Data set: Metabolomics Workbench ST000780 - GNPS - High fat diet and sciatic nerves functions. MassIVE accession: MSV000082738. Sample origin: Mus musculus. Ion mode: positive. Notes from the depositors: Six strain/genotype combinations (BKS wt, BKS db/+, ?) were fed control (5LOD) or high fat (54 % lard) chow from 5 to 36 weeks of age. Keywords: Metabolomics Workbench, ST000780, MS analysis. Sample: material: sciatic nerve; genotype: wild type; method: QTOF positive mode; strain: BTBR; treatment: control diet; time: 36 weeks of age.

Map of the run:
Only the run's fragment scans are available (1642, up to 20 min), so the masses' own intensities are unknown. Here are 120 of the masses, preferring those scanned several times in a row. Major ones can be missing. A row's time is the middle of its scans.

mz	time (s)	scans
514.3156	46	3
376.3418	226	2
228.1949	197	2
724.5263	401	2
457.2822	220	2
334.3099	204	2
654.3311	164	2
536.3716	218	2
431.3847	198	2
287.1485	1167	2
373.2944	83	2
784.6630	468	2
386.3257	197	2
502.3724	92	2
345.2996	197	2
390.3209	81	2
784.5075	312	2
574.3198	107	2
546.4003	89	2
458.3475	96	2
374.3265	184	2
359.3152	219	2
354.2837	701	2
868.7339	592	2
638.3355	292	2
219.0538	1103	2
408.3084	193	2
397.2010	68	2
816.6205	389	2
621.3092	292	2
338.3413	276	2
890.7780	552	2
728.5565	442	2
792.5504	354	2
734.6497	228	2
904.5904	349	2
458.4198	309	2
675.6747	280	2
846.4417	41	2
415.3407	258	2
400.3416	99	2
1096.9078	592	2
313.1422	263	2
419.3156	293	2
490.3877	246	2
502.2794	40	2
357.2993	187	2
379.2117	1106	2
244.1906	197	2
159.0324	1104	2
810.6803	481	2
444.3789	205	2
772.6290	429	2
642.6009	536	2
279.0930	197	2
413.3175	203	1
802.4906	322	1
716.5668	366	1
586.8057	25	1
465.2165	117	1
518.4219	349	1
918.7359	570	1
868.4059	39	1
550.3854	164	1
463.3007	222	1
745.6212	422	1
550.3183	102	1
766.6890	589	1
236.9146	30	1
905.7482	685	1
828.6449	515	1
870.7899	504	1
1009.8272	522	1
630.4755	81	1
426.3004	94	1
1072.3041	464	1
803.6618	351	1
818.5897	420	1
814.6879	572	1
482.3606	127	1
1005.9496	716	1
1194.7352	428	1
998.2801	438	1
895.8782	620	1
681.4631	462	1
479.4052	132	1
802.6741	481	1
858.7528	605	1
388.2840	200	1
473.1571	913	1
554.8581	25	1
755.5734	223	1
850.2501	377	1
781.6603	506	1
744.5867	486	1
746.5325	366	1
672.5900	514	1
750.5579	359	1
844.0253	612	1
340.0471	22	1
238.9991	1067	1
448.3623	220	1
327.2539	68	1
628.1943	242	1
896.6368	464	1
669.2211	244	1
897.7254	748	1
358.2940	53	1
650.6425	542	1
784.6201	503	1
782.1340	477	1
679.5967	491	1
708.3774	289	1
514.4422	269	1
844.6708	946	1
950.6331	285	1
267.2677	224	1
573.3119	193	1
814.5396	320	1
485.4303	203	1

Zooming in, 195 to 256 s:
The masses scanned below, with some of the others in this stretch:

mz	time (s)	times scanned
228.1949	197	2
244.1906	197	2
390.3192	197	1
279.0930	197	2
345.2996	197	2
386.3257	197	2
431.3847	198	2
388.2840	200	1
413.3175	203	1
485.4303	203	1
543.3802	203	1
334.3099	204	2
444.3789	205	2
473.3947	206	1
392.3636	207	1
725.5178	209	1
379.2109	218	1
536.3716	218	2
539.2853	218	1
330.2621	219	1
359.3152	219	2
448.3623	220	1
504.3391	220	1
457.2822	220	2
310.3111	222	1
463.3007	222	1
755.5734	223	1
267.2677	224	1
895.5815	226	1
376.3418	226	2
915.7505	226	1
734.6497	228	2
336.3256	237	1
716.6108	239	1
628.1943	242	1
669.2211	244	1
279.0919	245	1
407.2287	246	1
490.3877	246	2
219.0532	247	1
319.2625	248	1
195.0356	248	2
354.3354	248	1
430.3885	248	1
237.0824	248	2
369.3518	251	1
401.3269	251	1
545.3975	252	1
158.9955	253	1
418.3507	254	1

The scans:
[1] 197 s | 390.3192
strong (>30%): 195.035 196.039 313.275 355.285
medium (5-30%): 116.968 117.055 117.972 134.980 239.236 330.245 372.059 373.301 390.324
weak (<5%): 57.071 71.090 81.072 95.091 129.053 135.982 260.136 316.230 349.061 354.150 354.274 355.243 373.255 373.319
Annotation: Likely formula C21H40O5 ([M+NH4]+, ion C21H44NO5+).

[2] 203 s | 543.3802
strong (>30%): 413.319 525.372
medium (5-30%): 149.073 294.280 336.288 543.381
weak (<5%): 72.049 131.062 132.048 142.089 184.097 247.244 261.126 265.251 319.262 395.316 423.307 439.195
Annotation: Likely formula C29H54N2O5S ([M+H]+, ion C29H55N2O5S+). (p = 0.95). Class: Fatty Acyls.
Fragment ions: 543.381: C29H55N2O5S+ (precursor); 525.372: C29H53N2O4S+ (loss of H2O); 336.288: C21H38NO2+; 294.280: C19H36NO+
Candidates for C29H54N2O5S [M+H]+, with the chance of each: CCCCCCCCC=CCCCCCCCC(=O)SCCNC(=O)CCNC(=O)C(O)C(C)(C)CO (in silico) 0.17; other 0.83

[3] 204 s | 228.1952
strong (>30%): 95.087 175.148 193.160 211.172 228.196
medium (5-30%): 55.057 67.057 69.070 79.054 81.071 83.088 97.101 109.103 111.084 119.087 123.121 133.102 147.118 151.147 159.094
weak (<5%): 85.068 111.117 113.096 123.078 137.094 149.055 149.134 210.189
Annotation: The ion is C13H26NO2+. (p = 1.00). Class: Fatty Acyls.
Fragment ions: 228.196: C13H26NO2+ (precursor); 193.160: C13H21O+ (loss of H2O + NH3); 175.148: C13H19+ (loss of 2 H2O + NH3); 149.134: C11H17+; 147.118: C11H15+; 133.102: C10H13+; 119.087: C9H11+; 113.096: C7H13O+; 111.117: C8H15+; 97.101: C7H13+; 95.087: C7H11+; 81.071: C6H9+; 79.054: C6H7+; 69.070: C5H9+

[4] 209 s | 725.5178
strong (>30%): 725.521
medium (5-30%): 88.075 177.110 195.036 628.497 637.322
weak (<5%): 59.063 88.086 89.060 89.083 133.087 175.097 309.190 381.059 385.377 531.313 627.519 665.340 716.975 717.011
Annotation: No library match. No formula scored well. By mass alone: 133.087 C6H13O3+, 89.060 C4H9O2+, 88.075 C4H10NO+. Often a marker: 133.087 (polyethylene glycol unit), 89.060 (polyethylene glycol unit); isomers are possible.

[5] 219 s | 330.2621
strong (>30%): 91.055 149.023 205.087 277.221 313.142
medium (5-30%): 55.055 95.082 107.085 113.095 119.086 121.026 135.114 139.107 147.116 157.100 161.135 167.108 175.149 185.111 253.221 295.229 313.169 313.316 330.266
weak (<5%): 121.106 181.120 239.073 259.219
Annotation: The ion is C18H36NO4+.

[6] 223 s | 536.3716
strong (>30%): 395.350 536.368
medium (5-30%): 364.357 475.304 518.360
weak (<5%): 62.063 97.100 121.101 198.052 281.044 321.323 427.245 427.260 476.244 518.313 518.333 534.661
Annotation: [M+H]+ of LPE 22:1, C27H54NO7P (rule-based lipid annotation).
Fragment ions: 536.368: C27H55NO7P+ (precursor); 518.360: C27H53NO6P+ (loss of H2O); 395.350: C25H47O3+; 364.357: C24H46NO+

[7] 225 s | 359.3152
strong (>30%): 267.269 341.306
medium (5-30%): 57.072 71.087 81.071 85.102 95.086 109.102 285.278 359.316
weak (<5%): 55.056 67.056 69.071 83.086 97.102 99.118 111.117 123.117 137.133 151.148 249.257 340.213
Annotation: C21H42O4, [M+H]+: MG 18:0 or an isomer (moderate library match). Branching and the place of the chain on the backbone are not determined. Belongs to monoacylglycerol.
Fragment ions: 359.316: C21H43O4+ (precursor); 341.306: C21H41O3+ (loss of H2O); 285.278: C18H37O2+ (loss of C3H6O2); 267.269: C18H35O+ (loss of C3H8O3); 249.257: C18H33+; 151.148: C11H19+; 137.133: C10H17+; 123.117: C9H15+; 111.117: C8H15+; 109.102: C8H13+; 99.118: C7H15+; 97.102: C7H13+; 95.086: C7H11+; 85.102: C6H13+; 83.086: C6H11+; 81.071: C6H9+

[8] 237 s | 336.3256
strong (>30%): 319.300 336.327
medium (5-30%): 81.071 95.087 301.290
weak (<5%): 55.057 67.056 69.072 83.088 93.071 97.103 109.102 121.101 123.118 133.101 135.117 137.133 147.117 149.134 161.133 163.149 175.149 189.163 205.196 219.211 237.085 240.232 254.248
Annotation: The ion is C22H42NO+. (p = 0.99).
Fragment ions: 336.327: C22H42NO+ (precursor); 319.300: C22H39O+ (loss of NH3); 301.290: C22H37+ (loss of H2O + NH3); 161.133: C12H17+; 135.117: C10H15+; 133.101: C10H13+; 123.118: C9H15+; 121.101: C9H13+; 109.102: C8H13+; 95.087: C7H11+

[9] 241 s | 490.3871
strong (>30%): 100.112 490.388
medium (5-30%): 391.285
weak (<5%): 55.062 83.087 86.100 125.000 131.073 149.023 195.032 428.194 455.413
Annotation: Likely formula C30H51NO4 ([M+H]+, ion C30H52NO4+). (p = 0.87).
Fragment ions: 490.388: C30H52NO4+ (precursor); 391.285: C24H39O4+ (loss of C6H13N); 100.112: C6H14N+

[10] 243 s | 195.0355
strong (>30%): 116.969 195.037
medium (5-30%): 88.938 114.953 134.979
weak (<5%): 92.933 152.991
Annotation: Likely inorganic or metal-containing ion. (p = 0.80)

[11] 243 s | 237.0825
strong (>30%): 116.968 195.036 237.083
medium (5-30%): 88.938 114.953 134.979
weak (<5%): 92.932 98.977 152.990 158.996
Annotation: Likely inorganic or metal-containing ion. (p = 0.93)

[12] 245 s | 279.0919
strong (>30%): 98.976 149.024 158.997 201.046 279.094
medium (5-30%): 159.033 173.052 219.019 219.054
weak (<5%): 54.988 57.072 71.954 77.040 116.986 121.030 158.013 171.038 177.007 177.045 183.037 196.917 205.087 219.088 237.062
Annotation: The ion is C18H16OP+. Much of the strong signal is not assigned to this ion.

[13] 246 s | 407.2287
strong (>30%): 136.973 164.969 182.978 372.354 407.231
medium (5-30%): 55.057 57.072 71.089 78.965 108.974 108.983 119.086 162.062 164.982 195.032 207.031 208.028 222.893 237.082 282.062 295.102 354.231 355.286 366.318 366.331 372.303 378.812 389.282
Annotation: Best ion formula, uncertain: C20H39O4S2+. (p = 0.66).
Fragment ions: 407.231: C20H39O4S2+ (precursor); 207.031: C11H11S2+; 182.978: C4H7O4S2+; 164.982: C8H5S2+; 164.969: C4H5O3S2+; 136.973: C3H5O2S2+; 119.086: C9H11+
Candidates for C20H38O4S2 [M+H]+, with the chance of each: CCCCC(CC)COC(=O)CSSCC(=O)OCC(CC)CCCC 0.44; other 0.56

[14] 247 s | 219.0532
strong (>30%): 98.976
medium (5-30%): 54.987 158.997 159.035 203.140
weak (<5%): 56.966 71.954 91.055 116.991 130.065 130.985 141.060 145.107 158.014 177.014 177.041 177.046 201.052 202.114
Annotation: Likely metal adduct ion. (p = 0.60)

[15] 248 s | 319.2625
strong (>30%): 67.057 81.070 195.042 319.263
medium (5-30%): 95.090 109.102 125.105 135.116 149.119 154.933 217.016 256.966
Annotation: The ion is C21H35O2+.

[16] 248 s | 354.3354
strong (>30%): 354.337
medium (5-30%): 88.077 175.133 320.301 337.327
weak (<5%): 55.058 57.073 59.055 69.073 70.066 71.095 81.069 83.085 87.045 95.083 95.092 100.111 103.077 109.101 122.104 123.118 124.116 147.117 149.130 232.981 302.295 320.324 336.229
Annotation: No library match. No formula scored well. By mass alone: 123.118 C9H15+, 103.077 C5H11O2+, 88.077 C4H10NO+.

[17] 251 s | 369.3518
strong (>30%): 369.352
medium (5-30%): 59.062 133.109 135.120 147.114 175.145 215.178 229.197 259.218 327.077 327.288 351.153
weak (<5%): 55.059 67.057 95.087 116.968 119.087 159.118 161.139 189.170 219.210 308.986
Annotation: The ion is C27H45+. This scan alone may not settle the call.

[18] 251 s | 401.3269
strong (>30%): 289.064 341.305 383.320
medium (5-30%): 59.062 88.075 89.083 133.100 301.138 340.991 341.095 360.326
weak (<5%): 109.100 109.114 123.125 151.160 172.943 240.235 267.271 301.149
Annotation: Best ion formula, uncertain: C23H45O5+.
Fragment ions: 383.320: C23H43O4+ (loss of H2O); 341.305: C21H41O3+ (loss of C2H4O2); 267.271: C18H35O+

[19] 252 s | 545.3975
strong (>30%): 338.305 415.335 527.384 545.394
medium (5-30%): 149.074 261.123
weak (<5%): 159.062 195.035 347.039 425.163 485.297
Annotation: Likely formula C29H56N2O5S ([M+H]+, ion C29H57N2O5S+). (p = 0.94). Class: Fatty Acyls.
Fragment ions: 545.394: C29H57N2O5S+ (precursor); 338.305: C21H40NO2+
Candidates for C29H56N2O5S [M+H]+, with the chance of each: CCCCCCCCCCCCCCCCCC(=O)SCCNC(=O)CCNC(=O)C(O)C(C)(C)CO (in silico) 0.17; other 0.83

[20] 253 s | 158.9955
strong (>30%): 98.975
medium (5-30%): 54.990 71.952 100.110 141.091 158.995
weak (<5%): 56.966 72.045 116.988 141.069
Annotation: Likely inorganic or metal-containing ion. (p = 0.80)

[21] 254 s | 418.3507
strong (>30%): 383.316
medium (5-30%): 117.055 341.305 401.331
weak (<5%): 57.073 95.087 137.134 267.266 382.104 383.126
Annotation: Likely formula C23H44O5 ([M+NH4]+, ion C23H48NO5+). (p = 0.99). Class: Glycerolipids.
Fragment ions: 383.316: C23H43O4+ (loss of H2O + NH3); 341.305: C21H41O3+ (loss of C2H7NO2); 117.055: C5H9O3+

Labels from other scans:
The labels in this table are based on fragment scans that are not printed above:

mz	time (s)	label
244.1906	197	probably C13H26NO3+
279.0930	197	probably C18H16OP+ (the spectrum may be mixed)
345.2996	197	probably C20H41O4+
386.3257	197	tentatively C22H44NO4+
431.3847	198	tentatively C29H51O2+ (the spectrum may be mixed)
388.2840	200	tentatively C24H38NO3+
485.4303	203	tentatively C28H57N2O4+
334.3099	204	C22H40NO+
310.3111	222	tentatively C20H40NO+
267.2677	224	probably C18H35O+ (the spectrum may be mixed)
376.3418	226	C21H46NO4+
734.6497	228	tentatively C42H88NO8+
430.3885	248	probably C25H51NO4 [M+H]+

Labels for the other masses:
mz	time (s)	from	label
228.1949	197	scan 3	C13H26NO2+
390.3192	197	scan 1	probably C21H40O5 [M+NH4]+
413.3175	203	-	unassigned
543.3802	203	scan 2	probably C29H54N2O5S [M+H]+
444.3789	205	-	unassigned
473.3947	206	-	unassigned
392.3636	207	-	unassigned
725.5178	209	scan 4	unassigned
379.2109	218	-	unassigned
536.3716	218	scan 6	LPE 22:1, C27H54NO7P [M+H]+
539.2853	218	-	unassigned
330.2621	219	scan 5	probably C18H36NO4+
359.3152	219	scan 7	tentatively MG 18:0 or an isomer, C21H42O4 [M+H]+
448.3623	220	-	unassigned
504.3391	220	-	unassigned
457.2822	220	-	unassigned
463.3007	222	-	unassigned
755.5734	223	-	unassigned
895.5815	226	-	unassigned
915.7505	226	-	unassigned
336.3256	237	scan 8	C22H42NO+
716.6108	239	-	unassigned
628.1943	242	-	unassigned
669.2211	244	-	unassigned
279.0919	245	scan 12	probably C18H16OP+ (the spectrum may be mixed)
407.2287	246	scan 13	tentatively C20H39O4S2+
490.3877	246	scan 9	probably C30H51NO4 [M+H]+
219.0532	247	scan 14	probably a metal adduct ion
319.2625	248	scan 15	probably C21H35O2+
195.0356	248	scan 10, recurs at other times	probably an inorganic or metal-containing ion (perhaps background, or a peak's tail)
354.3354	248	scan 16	unassigned
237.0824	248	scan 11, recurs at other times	probably an inorganic or metal-containing ion (perhaps background, or a peak's tail)
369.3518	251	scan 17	probably C27H45+
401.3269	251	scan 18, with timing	probably [M+H]+ of the molecule that gives 418.3507 (C23H44O5)
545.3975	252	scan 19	probably C29H56N2O5S [M+H]+
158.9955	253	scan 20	probably an inorganic or metal-containing ion
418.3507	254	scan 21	probably C23H44O5 [M+NH4]+

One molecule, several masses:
- At 254 s, 2 masses probably come from one molecule, C23H44O5: 418.3507 [M+NH4]+ and 401.3269 [M+H]+.